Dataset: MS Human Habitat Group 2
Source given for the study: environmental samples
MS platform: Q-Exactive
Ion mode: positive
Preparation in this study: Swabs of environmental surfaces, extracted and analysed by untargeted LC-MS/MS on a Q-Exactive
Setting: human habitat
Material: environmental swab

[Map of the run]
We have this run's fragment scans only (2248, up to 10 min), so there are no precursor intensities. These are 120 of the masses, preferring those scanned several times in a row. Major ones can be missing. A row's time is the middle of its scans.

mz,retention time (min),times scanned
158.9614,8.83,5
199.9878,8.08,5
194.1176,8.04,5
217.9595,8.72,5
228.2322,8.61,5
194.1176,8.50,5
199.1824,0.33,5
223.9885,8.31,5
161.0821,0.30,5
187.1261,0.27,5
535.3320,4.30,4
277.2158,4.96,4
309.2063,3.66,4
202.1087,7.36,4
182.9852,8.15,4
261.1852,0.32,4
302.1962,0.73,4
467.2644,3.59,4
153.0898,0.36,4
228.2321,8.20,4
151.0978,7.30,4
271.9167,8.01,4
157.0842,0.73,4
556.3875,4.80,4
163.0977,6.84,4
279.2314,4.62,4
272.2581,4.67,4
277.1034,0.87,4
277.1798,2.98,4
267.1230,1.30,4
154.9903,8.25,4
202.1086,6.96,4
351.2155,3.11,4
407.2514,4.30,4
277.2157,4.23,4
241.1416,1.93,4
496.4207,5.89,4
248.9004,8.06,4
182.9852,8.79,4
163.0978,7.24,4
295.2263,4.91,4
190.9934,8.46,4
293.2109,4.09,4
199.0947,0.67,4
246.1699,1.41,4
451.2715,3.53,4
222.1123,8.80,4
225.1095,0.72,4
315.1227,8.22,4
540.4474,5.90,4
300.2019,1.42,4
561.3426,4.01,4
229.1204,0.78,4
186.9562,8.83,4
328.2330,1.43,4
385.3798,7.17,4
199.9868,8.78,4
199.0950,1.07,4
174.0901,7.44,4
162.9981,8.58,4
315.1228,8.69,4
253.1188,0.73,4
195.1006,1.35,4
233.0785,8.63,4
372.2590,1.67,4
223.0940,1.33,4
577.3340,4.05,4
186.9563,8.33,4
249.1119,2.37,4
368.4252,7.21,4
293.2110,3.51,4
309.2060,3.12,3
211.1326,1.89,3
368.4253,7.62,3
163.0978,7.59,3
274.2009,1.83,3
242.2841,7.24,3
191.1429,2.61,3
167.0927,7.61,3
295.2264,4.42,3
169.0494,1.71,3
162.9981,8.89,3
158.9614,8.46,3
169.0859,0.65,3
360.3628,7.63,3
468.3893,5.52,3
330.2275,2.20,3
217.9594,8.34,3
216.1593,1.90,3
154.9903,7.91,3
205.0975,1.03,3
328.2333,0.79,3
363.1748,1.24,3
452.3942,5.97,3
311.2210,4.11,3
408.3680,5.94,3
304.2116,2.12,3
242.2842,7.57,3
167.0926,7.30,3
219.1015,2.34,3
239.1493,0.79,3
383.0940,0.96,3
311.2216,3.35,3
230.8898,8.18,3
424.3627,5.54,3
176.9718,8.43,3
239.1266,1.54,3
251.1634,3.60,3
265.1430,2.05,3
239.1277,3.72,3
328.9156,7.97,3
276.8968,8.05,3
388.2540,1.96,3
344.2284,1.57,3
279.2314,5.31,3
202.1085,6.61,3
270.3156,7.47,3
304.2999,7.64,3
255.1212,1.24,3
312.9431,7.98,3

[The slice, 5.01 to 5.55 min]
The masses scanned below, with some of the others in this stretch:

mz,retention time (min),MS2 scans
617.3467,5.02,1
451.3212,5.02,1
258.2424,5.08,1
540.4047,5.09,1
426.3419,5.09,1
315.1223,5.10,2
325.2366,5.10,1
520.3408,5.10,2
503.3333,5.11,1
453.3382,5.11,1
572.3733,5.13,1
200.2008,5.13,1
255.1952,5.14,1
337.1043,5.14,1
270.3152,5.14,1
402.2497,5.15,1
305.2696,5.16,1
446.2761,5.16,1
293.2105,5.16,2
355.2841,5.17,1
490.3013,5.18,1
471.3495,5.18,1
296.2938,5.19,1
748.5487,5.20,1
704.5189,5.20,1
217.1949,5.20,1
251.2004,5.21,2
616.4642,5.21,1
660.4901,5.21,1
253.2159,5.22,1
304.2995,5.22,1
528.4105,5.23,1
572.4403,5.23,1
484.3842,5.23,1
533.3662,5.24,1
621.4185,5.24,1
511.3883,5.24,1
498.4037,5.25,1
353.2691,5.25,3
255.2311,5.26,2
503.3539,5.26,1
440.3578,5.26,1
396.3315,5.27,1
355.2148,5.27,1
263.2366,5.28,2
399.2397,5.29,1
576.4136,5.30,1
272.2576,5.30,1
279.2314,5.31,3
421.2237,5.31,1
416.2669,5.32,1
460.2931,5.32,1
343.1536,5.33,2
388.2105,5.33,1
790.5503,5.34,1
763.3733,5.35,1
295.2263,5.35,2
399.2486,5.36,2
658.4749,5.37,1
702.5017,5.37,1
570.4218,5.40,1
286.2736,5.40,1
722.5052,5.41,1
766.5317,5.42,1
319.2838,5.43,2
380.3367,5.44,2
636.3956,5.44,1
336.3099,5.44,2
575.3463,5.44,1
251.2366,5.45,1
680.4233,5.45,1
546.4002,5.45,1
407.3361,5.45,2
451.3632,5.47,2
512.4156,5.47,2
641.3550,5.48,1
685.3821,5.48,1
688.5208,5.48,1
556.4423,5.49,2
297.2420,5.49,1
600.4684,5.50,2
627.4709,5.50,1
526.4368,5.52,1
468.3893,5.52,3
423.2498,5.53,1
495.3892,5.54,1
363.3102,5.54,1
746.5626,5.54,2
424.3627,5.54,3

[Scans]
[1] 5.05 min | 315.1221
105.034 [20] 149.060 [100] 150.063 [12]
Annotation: [M+H]+ of C18H18O5; probably Diethylene glycol dibenzoate, O=C(OCCOCCOC(=O)c1ccccc1)c1ccccc1 or a near isomer.
Possible structures for C18H18O5 [M+H]+ (probability):
Diethylene glycol dibenzoate, O=C(OCCOCCOC(=O)c1ccccc1)c1ccccc1, p=42%
other, p=58%
Peaks:
149.060: C9H9O2+ loss of C9H10O3
105.034: C7H5O+

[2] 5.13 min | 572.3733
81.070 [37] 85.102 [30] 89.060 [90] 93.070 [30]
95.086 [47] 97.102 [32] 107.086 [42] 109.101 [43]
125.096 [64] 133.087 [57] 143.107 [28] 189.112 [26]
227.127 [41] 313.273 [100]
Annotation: By mass alone: 109.101 C8H13+, 107.086 C8H11+, 97.102 C7H13+, 95.086 C7H11+, 93.070 C7H9+, 89.060 C4H9O2+, 85.102 C6H13+, 81.070 C6H9+. Commonly read as 89.060 (polyethylene glycol unit), though other structures fit.

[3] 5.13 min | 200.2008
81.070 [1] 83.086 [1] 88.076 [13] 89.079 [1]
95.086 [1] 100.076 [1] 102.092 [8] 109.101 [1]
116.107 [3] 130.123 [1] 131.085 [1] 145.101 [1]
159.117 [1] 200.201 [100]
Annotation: [M+H]+ of C12H25NO; probably Dodecanamide, CCCCCCCCCCCC(N)=O or a near isomer.
Peaks:
200.201: C12H26NO+ precursor
130.123: C7H16NO+ loss of C5H10
116.107: C6H14NO+ loss of C6H12
109.101: C8H13+
102.092: C5H12NO+ loss of C7H14
100.076: C5H10NO+ loss of C7H16
95.086: C7H11+
88.076: C4H10NO+ loss of C8H16
83.086: C6H11+ loss of C6H15NO
81.070: C6H9+

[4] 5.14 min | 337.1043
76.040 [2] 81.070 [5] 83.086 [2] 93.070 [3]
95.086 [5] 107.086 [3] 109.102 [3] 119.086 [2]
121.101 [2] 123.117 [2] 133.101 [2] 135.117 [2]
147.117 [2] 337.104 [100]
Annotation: Comes out with scan 1, and the two masses fit one molecule, C18H18O5, as [M+H]+ there and [M+Na]+ here. So this ion is probably C18H18NaO5+.
Peaks:
337.104: C18H18NaO5+ precursor
147.117: C11H15+ loss of C7H3NaO5
135.117: C10H15+
119.086: C9H11+
109.102: C8H13+
107.086: C8H11+
95.086: C7H11+
93.070: C7H9+
83.086: C6H11+
81.070: C6H9+

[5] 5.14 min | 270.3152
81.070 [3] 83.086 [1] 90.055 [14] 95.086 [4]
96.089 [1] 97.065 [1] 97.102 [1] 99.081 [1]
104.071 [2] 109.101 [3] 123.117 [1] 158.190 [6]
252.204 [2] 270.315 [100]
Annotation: The ion is C18H40N+.

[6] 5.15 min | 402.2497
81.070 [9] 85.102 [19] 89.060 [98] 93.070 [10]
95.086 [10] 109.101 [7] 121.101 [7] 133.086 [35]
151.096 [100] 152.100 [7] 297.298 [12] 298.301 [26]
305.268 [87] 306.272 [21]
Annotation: Ion C17H40NO7S+, likely [M+NH4]+ of C17H36O7S; structure open.
Possible structures for C17H36O7S [M+NH4]+ (probability):
2-[2-(2-undecoxyethoxy)ethoxy]ethyl hydrogen sulfate, CCCCCCCCCCCOCCOCCOCCOS(=O)(=O)O, p=38%
other, p=62%
Peaks:
305.268: C17H37O4+ loss of H3NO3S
151.096: C6H15O4+
109.101: C8H13+
95.086: C7H11+
93.070: C7H9+
89.060: C4H9O2+
85.102: C6H13+
81.070: C6H9+

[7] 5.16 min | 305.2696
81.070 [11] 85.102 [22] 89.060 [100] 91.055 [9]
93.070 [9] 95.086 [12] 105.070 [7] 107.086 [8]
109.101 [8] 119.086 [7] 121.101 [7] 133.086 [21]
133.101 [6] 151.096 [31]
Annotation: Tentatively 2-[2-(2-undecoxyethoxy)ethoxy]ethanol, CCCCCCCCCCCOCCOCCOCCO or a related isomer (C17H36O4, [M+H]+). Class: Organooxygen compounds.
Peaks:
151.096: C6H15O4+ loss of C11H22
119.086: C9H11+
109.101: C8H13+
107.086: C8H11+
105.070: C8H9+
95.086: C7H11+
93.070: C7H9+
91.055: C7H7+
85.102: C6H13+
81.070: C6H9+

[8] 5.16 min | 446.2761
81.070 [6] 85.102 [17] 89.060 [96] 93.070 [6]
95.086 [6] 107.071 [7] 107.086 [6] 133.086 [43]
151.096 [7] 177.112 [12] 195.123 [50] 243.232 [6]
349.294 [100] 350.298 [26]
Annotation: By mass alone: 107.086 C8H11+, 107.071 C4H11O3+, 95.086 C7H11+, 93.070 C7H9+, 89.060 C4H9O2+, 85.102 C6H13+, 81.070 C6H9+. Commonly read as 89.060 (polyethylene glycol unit), though other structures fit.

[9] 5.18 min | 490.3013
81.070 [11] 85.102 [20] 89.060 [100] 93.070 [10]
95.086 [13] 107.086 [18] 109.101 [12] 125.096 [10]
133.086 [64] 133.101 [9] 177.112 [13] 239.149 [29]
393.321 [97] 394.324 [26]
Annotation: By mass alone: 109.101 C8H13+, 107.086 C8H11+, 95.086 C7H11+, 93.070 C7H9+, 89.060 C4H9O2+, 85.102 C6H13+, 81.070 C6H9+. Commonly read as 89.060 (polyethylene glycol unit), though other structures fit.

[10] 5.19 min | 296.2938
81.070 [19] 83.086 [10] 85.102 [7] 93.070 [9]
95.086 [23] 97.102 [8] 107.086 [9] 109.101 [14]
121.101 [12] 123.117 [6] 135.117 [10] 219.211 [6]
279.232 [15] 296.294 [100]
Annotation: By mass alone: 123.117 C9H15+, 109.101 C8H13+, 97.102 C7H13+, 95.086 C7H11+, 93.070 C7H9+, 85.102 C6H13+, 83.086 C6H11+, 81.070 C6H9+.

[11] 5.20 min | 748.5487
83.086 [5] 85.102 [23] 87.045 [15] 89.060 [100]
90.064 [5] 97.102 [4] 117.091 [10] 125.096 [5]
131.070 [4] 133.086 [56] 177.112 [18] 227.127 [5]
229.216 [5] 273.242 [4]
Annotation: Tentative formulas, best first: C40H79NO9P+ 0.82. If right, neutral C40H78NO9P, [M+H]+. Assuming C40H79NO9P+: fragments: 229.216 C14H29O2+, 227.127 C12H19O4+, 131.070 C6H11O3+, 117.091 C6H13O2+, 97.102 C7H13+, 87.045 C4H7O2+, 85.102 C6H13+, 83.086 C6H11+.

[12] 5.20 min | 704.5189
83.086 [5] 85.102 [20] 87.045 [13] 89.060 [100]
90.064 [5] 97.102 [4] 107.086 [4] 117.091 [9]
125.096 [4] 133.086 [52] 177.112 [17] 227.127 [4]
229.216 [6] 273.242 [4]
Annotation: Ion C34H74NO13+, likely [M+NH4]+ of C34H70O13; structure open. Class: Organooxygen compounds. A better scan would help confirm this.
Possible structures for C34H70O13 [M+NH4]+ (probability):
CCCCCCCCCCOCCOCCOCCOCCOCCOCCOCCOCCOCCOCCOCCOCCO, p=43%
other, p=57%
Peaks:
229.216: C14H29O2+
177.112: C8H17O4+
117.091: C6H13O2+
89.060: C4H9O2+
87.045: C4H7O2+
85.102: C6H13+
83.086: C6H11+

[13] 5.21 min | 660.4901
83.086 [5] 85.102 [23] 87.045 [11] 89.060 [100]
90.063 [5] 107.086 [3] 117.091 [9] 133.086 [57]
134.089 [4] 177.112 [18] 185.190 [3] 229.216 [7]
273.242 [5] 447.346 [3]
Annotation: Tentatively CCCCCCCCCCOCCOCCOCCOCCOCCOCCOCCOCCOCCOCCOCCO or a related isomer (C32H66O12, [M+NH4]+). Class: Organooxygen compounds.
Peaks:
273.242: C16H33O3+
229.216: C14H29O2+
177.112: C8H17O4+
117.091: C6H13O2+
89.060: C4H9O2+
87.045: C4H7O2+
85.102: C6H13+
83.086: C6H11+

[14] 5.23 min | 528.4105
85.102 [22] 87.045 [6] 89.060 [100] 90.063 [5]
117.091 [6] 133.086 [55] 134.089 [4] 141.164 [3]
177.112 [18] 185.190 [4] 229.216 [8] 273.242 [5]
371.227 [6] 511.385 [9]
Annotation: Tentatively CCCCCCCCCCOCCOCCOCCOCCOCCOCCOCCOCCO or a related isomer (C26H54O9, [M+NH4]+). Class: Organooxygen compounds.
Possible structures for C26H54O9 [M+NH4]+ (probability):
CCCCCCCCCCOCCOCCOCCOCCOCCOCCOCCOCCO, p=40%
CC(C)CCCCCCCOCCOCCOCCOCCOCCOCCOCCOCCO, p=5%
other, p=55%
Peaks:
511.385: C26H55O9+ loss of NH3
371.227: C16H35O9+ loss of C10H23N
273.242: C16H33O3+
229.216: C14H29O2+
177.112: C8H17O4+
117.091: C6H13O2+
89.060: C4H9O2+
87.045: C4H7O2+
85.102: C6H13+

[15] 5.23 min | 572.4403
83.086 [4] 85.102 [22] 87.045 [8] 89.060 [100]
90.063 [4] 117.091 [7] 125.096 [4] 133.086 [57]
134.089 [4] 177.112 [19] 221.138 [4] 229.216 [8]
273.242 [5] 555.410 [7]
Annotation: Tentatively CCCCCCCCCCOCCOCCOCCOCCOCCOCCOCCOCCOCCO or a related isomer (C28H58O10, [M+NH4]+). Class: Organooxygen compounds.
Possible structures for C28H58O10 [M+NH4]+ (probability):
CCCCCCCCCCOCCOCCOCCOCCOCCOCCOCCOCCOCCO, p=46%
CC(C)CCCCCCCOCCOCCOCCOCCOCCOCCOCCOCCOCCO, p=5%
other, p=49%
Peaks:
555.410: C28H59O10+ loss of NH3
273.242: C16H33O3+
229.216: C14H29O2+
177.112: C8H17O4+
117.091: C6H13O2+
89.060: C4H9O2+
87.045: C4H7O2+
85.102: C6H13+

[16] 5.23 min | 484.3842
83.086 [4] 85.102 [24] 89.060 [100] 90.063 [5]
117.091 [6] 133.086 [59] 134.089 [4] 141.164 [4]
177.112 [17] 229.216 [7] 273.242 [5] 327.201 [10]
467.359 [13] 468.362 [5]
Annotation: Tentatively CCCCCCCCCCOCCOCCOCCOCCOCCOCCOCCO or a related isomer (C24H50O8, [M+NH4]+). Class: Organooxygen compounds.
Possible structures for C24H50O8 [M+NH4]+ (probability):
CCCCCCCCCCOCCOCCOCCOCCOCCOCCOCCO, p=39%
other, p=61%
Peaks:
467.359: C24H51O8+ loss of NH3
327.201: C14H31O8+ loss of C10H23N
229.216: C14H29O2+
177.112: C8H17O4+
117.091: C6H13O2+
89.060: C4H9O2+
85.102: C6H13+

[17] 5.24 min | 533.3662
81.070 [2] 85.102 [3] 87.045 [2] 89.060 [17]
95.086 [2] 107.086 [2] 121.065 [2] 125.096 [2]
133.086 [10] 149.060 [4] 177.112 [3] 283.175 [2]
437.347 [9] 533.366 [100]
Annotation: Elutes with scan 14, and together they fit one molecule, C26H54O9, as [M+NH4]+ there and [M+Na]+ here. So this ion is probably C26H54NaO9+.
Peaks:
533.366: C26H54NaO9+ precursor
437.347: C23H49O7+ loss of C3H5NaO2
283.175: C12H27O7+
177.112: C8H17O4+
149.060: C9H9O2+
121.065: C8H9O+
107.086: C8H11+
95.086: C7H11+
89.060: C4H9O2+
87.045: C4H7O2+
85.102: C6H13+
81.070: C6H9+

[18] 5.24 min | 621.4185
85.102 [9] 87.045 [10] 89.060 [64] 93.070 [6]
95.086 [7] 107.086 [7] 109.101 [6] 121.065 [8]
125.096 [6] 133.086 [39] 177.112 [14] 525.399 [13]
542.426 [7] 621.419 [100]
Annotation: Tentatively CCCCCCCCCCOCCOCCOCCOCCOCCOCCOCCOCCOCCOCCO or a related isomer (C30H62O11, [M+Na]+). Class: Organooxygen compounds. This ion alone may not settle the call.
Peaks:
621.419: C30H62NaO11+ precursor
525.399: C27H57O9+ loss of C3H5NaO2
177.112: C8H17O4+
121.065: C8H9O+
109.101: C8H13+
107.086: C8H11+
95.086: C7H11+
93.070: C7H9+
89.060: C4H9O2+
87.045: C4H7O2+
85.102: C6H13+

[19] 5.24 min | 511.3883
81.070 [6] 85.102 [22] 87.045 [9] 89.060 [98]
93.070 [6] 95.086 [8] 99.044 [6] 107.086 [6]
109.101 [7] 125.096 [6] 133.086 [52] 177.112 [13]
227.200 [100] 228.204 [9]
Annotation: By mass alone: 109.101 C8H13+, 107.086 C8H11+, 99.044 C5H7O2+, 95.086 C7H11+, 93.070 C7H9+, 89.060 C4H9O2+, 87.045 C4H7O2+, 85.102 C6H13+, 81.070 C6H9+. Commonly read as 89.060 (polyethylene glycol unit), though other structures fit.

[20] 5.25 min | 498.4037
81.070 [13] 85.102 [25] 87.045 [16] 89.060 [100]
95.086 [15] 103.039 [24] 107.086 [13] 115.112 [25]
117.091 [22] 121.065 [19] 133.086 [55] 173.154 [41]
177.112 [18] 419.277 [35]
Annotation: By mass alone: 121.065 C8H9O+, 117.091 C6H13O2+, 115.112 C7H15O+, 107.086 C8H11+, 103.039 C4H7O3+, 95.086 C7H11+, 89.060 C4H9O2+, 87.045 C4H7O2+, 85.102 C6H13+, 81.070 C6H9+. Commonly read as 89.060 (polyethylene glycol unit), though other structures fit.

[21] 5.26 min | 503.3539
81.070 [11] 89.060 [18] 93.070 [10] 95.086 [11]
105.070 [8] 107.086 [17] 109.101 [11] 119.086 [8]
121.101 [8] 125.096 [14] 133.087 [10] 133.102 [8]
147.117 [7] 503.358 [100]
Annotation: Tentative composition C25H52NaO8+. This ion alone may not settle the call.
Peaks:
503.358: C25H52NaO8+ precursor
147.117: C11H15+
119.086: C9H11+
109.101: C8H13+
107.086: C8H11+
105.070: C8H9+
95.086: C7H11+
93.070: C7H9+
89.060: C4H9O2+
81.070: C6H9+

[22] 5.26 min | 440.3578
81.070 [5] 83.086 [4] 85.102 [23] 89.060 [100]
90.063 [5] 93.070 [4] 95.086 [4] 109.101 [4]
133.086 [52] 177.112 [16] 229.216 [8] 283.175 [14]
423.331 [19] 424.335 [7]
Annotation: Tentatively CCCCCCCCCCOCCOCCOCCOCCOCCOCCO or a related isomer (C22H46O7, [M+NH4]+). Class: Organooxygen compounds.
Possible structures for C22H46O7 [M+NH4]+ (probability):
CCCCCCCCCCOCCOCCOCCOCCOCCOCCO, p=27%
CC(C)CCCCCCCOCCOCCOCCOCCOCCOCCO, p=6%
other, p=67%
Peaks:
423.331: C22H47O7+ loss of NH3
283.175: C12H27O7+ loss of C10H23N
229.216: C14H29O2+
177.112: C8H17O4+
109.101: C8H13+
95.086: C7H11+
89.060: C4H9O2+
85.102: C6H13+
83.086: C6H11+
81.070: C6H9+

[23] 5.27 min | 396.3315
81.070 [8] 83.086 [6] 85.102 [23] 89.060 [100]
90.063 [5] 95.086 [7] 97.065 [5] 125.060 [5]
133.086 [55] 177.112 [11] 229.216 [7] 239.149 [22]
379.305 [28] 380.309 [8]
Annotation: Tentatively 2-[2-[2-[2-(2-decoxyethoxy)ethoxy]ethoxy]ethoxy]ethanol, CCCCCCCCCCOCCOCCOCCOCCOCCO or a related isomer (C20H42O6, [M+NH4]+). Class: Organooxygen compounds.
Possible structures for C20H42O6 [M+NH4]+ (probability):
2-[2-[2-[2-(2-decoxyethoxy)ethoxy]ethoxy]ethoxy]ethanol, CCCCCCCCCCOCCOCCOCCOCCOCCO, p=39%
CCCCC(C)CCCCOCCOCCOCCOCCOCCO, p=6%
CCCCCCC(C)CCOCCOCCOCCOCCOCCO, p=5%
CC(C)CCCCCCCOCCOCCOCCOCCOCCO, p=4%
CCCCCC(C)CCCOCCOCCOCCOCCOCCO, p=4%
other, p=42%
Peaks:
379.305: C20H43O6+ loss of NH3
239.149: C10H23O6+ loss of C10H23N
177.112: C8H17O4+
125.060: C7H9O2+
97.065: C6H9O+
95.086: C7H11+
89.060: C4H9O2+
85.102: C6H13+
83.086: C6H11+
81.070: C6H9+

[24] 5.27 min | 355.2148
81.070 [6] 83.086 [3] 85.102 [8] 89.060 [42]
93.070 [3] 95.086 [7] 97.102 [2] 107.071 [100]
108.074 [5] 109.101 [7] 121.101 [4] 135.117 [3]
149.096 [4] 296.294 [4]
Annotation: Tentatively 2-(2-dodecoxyethoxy)ethyl hydrogen sulfate, CCCCCCCCCCCCOCCOCCOS(=O)(=O)O or a related isomer (C16H34O6S, [M+H]+).
Peaks:
149.096: C10H13O+
109.101: C8H13+
107.071: C4H11O3+
95.086: C7H11+
89.060: C4H9O2+
85.102: C6H13+
81.070: C6H9+

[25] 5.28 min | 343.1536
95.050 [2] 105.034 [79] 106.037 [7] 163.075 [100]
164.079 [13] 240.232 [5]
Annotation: Tentatively Di(propylene glycol) dibenzoate, CC(COCC(C)OC(=O)c1ccccc1)OC(=O)c1ccccc1 (C20H22O5, [M+H]+). Class: Benzene and substituted derivatives.
Possible structures for C20H22O5 [M+H]+ (probability):
Di(propylene glycol) dibenzoate, CC(COCC(C)OC(=O)c1ccccc1)OC(=O)c1ccccc1, p=61%
2-(2-benzoyloxypropoxy)propyl benzoate, CC(COC(=O)c1ccccc1)OCC(C)OC(=O)c1ccccc1, p=11%
3-(3-benzoyloxypropoxy)propyl benzoate, O=C(OCCCOCCCOC(=O)c1ccccc1)c1ccccc1, p=10%
2-(1-benzoyloxypropan-2-yloxy)propyl benzoate, CC(COC(=O)c1ccccc1)OC(C)COC(=O)c1ccccc1, p=9%
other, p=9%
Peaks:
163.075: C10H11O2+ loss of C10H12O3
105.034: C7H5O+

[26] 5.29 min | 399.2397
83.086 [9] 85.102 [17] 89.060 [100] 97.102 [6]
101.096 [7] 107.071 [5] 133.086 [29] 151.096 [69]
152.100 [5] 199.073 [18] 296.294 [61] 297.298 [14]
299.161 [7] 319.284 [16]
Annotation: Tentatively 2-[2-(2-dodecoxyethoxy)ethoxy]ethyl hydrogen sulfate, CCCCCCCCCCCCOCCOCCOCCOS(=O)(=O)O or a related isomer (C18H38O7S, [M+H]+). Class: Organic sulfuric acids and derivatives.
Peaks:
319.284: C18H39O4+ loss of SO3
151.096: C6H15O4+
107.071: C4H11O3+
101.096: C6H13O+
97.102: C7H13+
89.060: C4H9O2+
85.102: C6H13+
83.086: C6H11+

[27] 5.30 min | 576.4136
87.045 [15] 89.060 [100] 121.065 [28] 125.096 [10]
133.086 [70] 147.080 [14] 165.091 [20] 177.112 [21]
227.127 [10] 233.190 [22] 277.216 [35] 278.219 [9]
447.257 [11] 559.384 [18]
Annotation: Tentatively CCCCCCCCc1ccc(OCCOCCOCCOCCOCCOCCOCCOCCO)cc1 or a related isomer (C30H54O9, [M+NH4]+). Class: Benzene and substituted derivatives.
Peaks:
559.384: C30H55O9+ loss of NH3
277.216: C18H29O2+
233.190: C16H25O+
227.127: C12H19O4+
177.112: C8H17O4+
165.091: C10H13O2+
147.080: C10H11O+
121.065: C8H9O+
89.060: C4H9O2+
87.045: C4H7O2+

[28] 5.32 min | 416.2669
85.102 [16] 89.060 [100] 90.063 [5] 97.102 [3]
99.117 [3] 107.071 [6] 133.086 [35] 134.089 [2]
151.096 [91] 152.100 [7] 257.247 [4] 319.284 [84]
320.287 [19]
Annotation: Comes out with scan 26, and together they fit one molecule, C18H38O7S, as [M+H]+ there and [M+NH4]+ here. [M+NH4]+ of C18H38O7S; probably 2-[2-(2-dodecoxyethoxy)ethoxy]ethyl hydrogen sulfate, CCCCCCCCCCCCOCCOCCOCCOS(=O)(=O)O or a near isomer. Class: Organic sulfuric acids and derivatives.
Peaks:
319.284: C18H39O4+ loss of H3NO3S
257.247: C16H33O2+
151.096: C6H15O4+
107.071: C4H11O3+
89.060: C4H9O2+
85.102: C6H13+

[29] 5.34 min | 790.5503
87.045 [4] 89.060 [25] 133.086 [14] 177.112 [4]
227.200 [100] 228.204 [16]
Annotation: [M+NH4]+ of C38H76O15; probably CCCCCCCCCCCC(=O)OCCOCCOCCOCCOCCOCCOCCOCCOCCOCCOCCOCCOCCO or a near isomer. Class: Fatty Acyls.
Peaks:
227.200: C14H27O2+
177.112: C8H17O4+
89.060: C4H9O2+
87.045: C4H7O2+

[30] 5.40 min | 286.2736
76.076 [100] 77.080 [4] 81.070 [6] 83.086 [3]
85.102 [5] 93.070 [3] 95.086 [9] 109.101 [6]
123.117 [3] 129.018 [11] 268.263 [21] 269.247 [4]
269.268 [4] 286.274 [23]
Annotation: Tentatively N-(2-hydroxypropyl)tetradecanamide, CCCCCCCCCCCCCC(=O)NCC(C)O or a related isomer (C17H35NO2, [M+H]+). Class: Fatty Acyls.
Peaks:
286.274: C17H36NO2+ precursor
268.263: C17H34NO+ loss of H2O
109.101: C8H13+
95.086: C7H11+
85.102: C6H13+
81.070: C6H9+
76.076: C3H10NO+

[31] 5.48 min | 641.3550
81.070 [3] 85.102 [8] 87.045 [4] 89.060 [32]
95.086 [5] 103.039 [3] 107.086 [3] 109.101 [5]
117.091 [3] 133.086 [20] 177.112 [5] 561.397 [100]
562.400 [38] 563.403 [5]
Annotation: Tentatively CCCCCCCCCCCCOCCOCCOCCOCCOCCOCCOCCOCCOS(=O)(=O)O or a related isomer (C28H58O12S, [M+Na]+). This ion alone may not settle the call.
Peaks:
561.397: C28H58NaO9+ loss of SO3
177.112: C8H17O4+
109.101: C8H13+
95.086: C7H11+
89.060: C4H9O2+
87.045: C4H7O2+
85.102: C6H13+

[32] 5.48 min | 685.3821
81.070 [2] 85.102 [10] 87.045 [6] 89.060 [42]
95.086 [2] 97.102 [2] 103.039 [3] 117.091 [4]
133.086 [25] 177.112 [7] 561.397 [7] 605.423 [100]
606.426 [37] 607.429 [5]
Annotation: Ion C30H62NaO13S+, likely [M+Na]+ of C30H62O13S; structure open.
Possible structures for C30H62O13S [M+Na]+ (probability):
CCCCCCCCCCCCOCCOCCOCCOCCOCCOCCOCCOCCOCCOS(=O)(=O)O, p=48%
other, p=52%
Peaks:
605.423: C30H62NaO10+ loss of SO3
561.397: C28H58NaO9+ loss of C2H4O4S
177.112: C8H17O4+
89.060: C4H9O2+
87.045: C4H7O2+
85.102: C6H13+

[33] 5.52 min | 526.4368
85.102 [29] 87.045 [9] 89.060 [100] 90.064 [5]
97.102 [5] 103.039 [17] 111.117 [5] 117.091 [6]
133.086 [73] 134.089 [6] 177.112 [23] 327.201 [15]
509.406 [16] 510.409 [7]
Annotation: By mass alone: 117.091 C6H13O2+, 111.117 C8H15+, 103.039 C4H7O3+, 89.060 C4H9O2+, 87.045 C4H7O2+, 85.102 C6H13+. Commonly read as 89.060 (polyethylene glycol unit), though other structures fit.

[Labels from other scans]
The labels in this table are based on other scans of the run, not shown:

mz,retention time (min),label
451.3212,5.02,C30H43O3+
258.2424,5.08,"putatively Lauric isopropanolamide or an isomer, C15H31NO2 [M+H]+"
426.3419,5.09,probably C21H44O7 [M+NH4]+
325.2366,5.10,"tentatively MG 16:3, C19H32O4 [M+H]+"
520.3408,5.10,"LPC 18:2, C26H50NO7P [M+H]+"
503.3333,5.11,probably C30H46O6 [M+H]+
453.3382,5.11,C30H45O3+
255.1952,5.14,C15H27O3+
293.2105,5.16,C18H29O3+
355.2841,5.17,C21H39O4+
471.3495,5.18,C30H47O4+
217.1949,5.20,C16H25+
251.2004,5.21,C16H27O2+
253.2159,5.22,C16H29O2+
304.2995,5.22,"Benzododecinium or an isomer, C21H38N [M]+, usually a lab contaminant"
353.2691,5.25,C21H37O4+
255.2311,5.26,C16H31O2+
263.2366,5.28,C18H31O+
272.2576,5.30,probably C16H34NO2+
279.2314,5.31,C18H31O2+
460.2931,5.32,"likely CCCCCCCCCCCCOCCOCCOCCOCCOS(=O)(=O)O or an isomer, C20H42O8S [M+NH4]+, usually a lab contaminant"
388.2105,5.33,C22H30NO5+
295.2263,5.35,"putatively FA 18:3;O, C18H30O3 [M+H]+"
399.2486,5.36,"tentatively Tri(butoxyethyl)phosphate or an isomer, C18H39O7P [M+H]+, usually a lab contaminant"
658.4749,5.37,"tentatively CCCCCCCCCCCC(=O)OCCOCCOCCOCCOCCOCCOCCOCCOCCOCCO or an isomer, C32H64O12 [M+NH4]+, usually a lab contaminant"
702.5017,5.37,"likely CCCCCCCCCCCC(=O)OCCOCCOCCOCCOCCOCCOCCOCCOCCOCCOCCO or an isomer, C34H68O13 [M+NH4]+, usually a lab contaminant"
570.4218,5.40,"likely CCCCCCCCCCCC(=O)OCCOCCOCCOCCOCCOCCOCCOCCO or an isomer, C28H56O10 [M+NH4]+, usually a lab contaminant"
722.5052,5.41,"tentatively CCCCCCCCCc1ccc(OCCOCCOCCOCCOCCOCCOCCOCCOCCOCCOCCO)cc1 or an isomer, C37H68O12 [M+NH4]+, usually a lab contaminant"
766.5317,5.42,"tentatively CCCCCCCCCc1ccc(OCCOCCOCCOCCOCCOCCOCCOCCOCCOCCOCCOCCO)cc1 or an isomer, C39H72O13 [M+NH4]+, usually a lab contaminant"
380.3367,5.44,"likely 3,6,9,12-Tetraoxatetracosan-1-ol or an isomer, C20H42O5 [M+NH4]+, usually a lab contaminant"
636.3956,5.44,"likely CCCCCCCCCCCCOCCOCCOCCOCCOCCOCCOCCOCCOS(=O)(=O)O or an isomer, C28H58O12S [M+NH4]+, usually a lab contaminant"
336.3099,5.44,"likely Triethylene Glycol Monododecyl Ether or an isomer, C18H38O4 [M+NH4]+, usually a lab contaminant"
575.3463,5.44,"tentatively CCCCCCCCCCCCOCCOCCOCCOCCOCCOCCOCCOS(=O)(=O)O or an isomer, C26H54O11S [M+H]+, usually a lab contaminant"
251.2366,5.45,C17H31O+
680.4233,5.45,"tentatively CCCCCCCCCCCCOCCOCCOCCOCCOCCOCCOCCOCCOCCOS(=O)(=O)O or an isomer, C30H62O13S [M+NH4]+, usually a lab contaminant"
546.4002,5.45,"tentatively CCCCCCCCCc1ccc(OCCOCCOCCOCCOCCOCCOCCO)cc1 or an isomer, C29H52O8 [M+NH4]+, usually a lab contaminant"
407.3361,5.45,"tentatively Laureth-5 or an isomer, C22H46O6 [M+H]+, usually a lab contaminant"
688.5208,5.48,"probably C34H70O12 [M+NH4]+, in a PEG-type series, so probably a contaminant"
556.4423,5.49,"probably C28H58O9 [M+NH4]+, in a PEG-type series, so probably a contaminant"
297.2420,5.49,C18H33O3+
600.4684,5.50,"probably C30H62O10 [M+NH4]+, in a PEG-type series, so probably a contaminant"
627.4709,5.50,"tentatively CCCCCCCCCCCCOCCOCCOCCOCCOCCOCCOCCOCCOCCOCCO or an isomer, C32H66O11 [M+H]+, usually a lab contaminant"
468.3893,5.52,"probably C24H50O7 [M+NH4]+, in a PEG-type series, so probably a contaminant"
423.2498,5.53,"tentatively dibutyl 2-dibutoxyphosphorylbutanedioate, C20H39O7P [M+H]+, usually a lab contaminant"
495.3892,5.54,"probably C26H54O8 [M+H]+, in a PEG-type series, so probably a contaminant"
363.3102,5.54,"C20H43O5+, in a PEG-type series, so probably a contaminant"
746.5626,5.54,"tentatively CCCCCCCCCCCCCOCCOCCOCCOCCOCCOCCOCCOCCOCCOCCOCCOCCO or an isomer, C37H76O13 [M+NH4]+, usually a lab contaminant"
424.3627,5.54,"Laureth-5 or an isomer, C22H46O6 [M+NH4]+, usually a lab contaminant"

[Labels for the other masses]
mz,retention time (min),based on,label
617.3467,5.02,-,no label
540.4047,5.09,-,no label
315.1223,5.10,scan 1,"likely Diethylene glycol dibenzoate or an isomer, C18H18O5 [M+H]+, usually a lab contaminant"
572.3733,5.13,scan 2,no label
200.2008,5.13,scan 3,"likely Dodecanamide or an isomer, C12H25NO [M+H]+, usually a lab contaminant"
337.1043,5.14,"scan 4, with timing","probably [M+Na]+ of the molecule that gives 315.1223 (likely Diethylene glycol dibenzoate or an isomer), usually a lab contaminant"
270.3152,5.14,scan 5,probably C18H40N+
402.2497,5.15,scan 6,probably C17H36O7S [M+NH4]+
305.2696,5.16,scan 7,"tentatively 2-[2-(2-undecoxyethoxy)ethoxy]ethanol or an isomer, C17H36O4 [M+H]+, usually a lab contaminant"
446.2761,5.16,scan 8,no label
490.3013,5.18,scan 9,no label
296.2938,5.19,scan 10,no label
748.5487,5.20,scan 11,no label
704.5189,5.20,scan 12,probably C34H70O13 [M+NH4]+
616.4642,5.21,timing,"probably [M+NH4]+ of the molecule that gives 621.4185 (tentatively CCCCCCCCCCOCCOCCOCCOCCOCCOCCOCCOCCOCCOCCO or an isomer), usually a lab contaminant"
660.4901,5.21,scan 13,"tentatively CCCCCCCCCCOCCOCCOCCOCCOCCOCCOCCOCCOCCOCCOCCO or an isomer, C32H66O12 [M+NH4]+, usually a lab contaminant"
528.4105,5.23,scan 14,"tentatively CCCCCCCCCCOCCOCCOCCOCCOCCOCCOCCOCCO or an isomer, C26H54O9 [M+NH4]+, usually a lab contaminant"
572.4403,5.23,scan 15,"tentatively CCCCCCCCCCOCCOCCOCCOCCOCCOCCOCCOCCOCCO or an isomer, C28H58O10 [M+NH4]+, usually a lab contaminant"
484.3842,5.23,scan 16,"tentatively CCCCCCCCCCOCCOCCOCCOCCOCCOCCOCCO or an isomer, C24H50O8 [M+NH4]+, usually a lab contaminant"
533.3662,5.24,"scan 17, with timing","probably [M+Na]+ of the molecule that gives 528.4105 (tentatively CCCCCCCCCCOCCOCCOCCOCCOCCOCCOCCOCCO or an isomer), usually a lab contaminant"
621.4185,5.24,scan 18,"tentatively CCCCCCCCCCOCCOCCOCCOCCOCCOCCOCCOCCOCCOCCO or an isomer, C30H62O11 [M+Na]+, usually a lab contaminant"
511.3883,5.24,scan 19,no label
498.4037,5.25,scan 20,no label
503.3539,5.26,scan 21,tentatively C25H52NaO8+
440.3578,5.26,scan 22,"tentatively CCCCCCCCCCOCCOCCOCCOCCOCCOCCO or an isomer, C22H46O7 [M+NH4]+, usually a lab contaminant"
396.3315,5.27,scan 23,"tentatively 2-[2-[2-[2-(2-decoxyethoxy)ethoxy]ethoxy]ethoxy]ethanol or an isomer, C20H42O6 [M+NH4]+, usually a lab contaminant"
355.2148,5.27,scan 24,"tentatively 2-(2-dodecoxyethoxy)ethyl hydrogen sulfate or an isomer, C16H34O6S [M+H]+, usually a lab contaminant"
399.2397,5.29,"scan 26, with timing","probably [M+H]+ of the molecule that gives 416.2669 (C18H38O7S), usually a lab contaminant"
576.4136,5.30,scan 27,"tentatively CCCCCCCCc1ccc(OCCOCCOCCOCCOCCOCCOCCOCCO)cc1 or an isomer, C30H54O9 [M+NH4]+, usually a lab contaminant"
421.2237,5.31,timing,"probably [M+Na]+ of the molecule that gives 416.2669 (C18H38O7S), usually a lab contaminant"
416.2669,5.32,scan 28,"likely 2-[2-(2-dodecoxyethoxy)ethoxy]ethyl hydrogen sulfate or an isomer, C18H38O7S [M+NH4]+, usually a lab contaminant"
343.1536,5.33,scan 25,"tentatively Di(propylene glycol) dibenzoate, C20H22O5 [M+H]+, usually a lab contaminant"
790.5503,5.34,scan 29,"likely CCCCCCCCCCCC(=O)OCCOCCOCCOCCOCCOCCOCCOCCOCCOCCOCCOCCOCCO or an isomer, C38H76O15 [M+NH4]+, usually a lab contaminant"
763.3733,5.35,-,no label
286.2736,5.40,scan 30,"tentatively N-(2-hydroxypropyl)tetradecanamide or an isomer, C17H35NO2 [M+H]+, usually a lab contaminant"
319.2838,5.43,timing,"probably [M+H]+ of the molecule that gives 336.3099 (likely Triethylene Glycol Monododecyl Ether or an isomer), usually a lab contaminant"
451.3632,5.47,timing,"probably [M+H]+ of the molecule that gives 468.3893 (C24H50O7), in a PEG-type series, so probably a contaminant"
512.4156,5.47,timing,"probably [M+NH4]+ of the molecule that gives 495.3892 (C26H54O8), in a PEG-type series, so probably a contaminant"
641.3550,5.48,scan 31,"tentatively CCCCCCCCCCCCOCCOCCOCCOCCOCCOCCOCCOCCOS(=O)(=O)O or an isomer, C28H58O12S [M+Na]+, usually a lab contaminant"
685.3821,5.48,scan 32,probably C30H62O13S [M+Na]+
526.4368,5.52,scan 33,no label

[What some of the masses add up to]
- At 5.10 min, 2 masses probably come from one molecule, likely Diethylene glycol dibenzoate or an isomer (C18H18O5), usually a lab contaminant: 315.1223 [M+H]+ and 337.1043 [M+Na]+.
- At 5.23 min, 2 masses probably come from one molecule, tentatively CCCCCCCCCCOCCOCCOCCOCCOCCOCCOCCOCCO or an isomer (C26H54O9), usually a lab contaminant: 528.4105 [M+NH4]+ and 533.3662 [M+Na]+.
- At 5.24 min, 2 masses probably come from one molecule, tentatively CCCCCCCCCCOCCOCCOCCOCCOCCOCCOCCOCCOCCOCCO or an isomer (C30H62O11), usually a lab contaminant: 621.4185 [M+Na]+ and 616.4642 [M+NH4]+.
- At 5.32 min, 3 masses probably come from one molecule, likely 2-[2-(2-dodecoxyethoxy)ethoxy]ethyl hydrogen sulfate or an isomer (C18H38O7S), usually a lab contaminant: 416.2669 [M+NH4]+, 399.2397 [M+H]+ and 421.2237 [M+Na]+.
- At 5.44 min, 2 masses probably come from one molecule, likely Triethylene Glycol Monododecyl Ether or an isomer (C18H38O4), usually a lab contaminant: 336.3099 [M+NH4]+ and 319.2838 [M+H]+.
- At 5.52 min, 2 masses probably come from one molecule, C24H50O7, in a PEG-type series, so probably a contaminant: 468.3893 [M+NH4]+ and 451.3632 [M+H]+.
- At 5.54 min, 2 masses probably come from one molecule, C26H54O8, in a PEG-type series, so probably a contaminant: 495.3892 [M+H]+ and 512.4156 [M+NH4]+.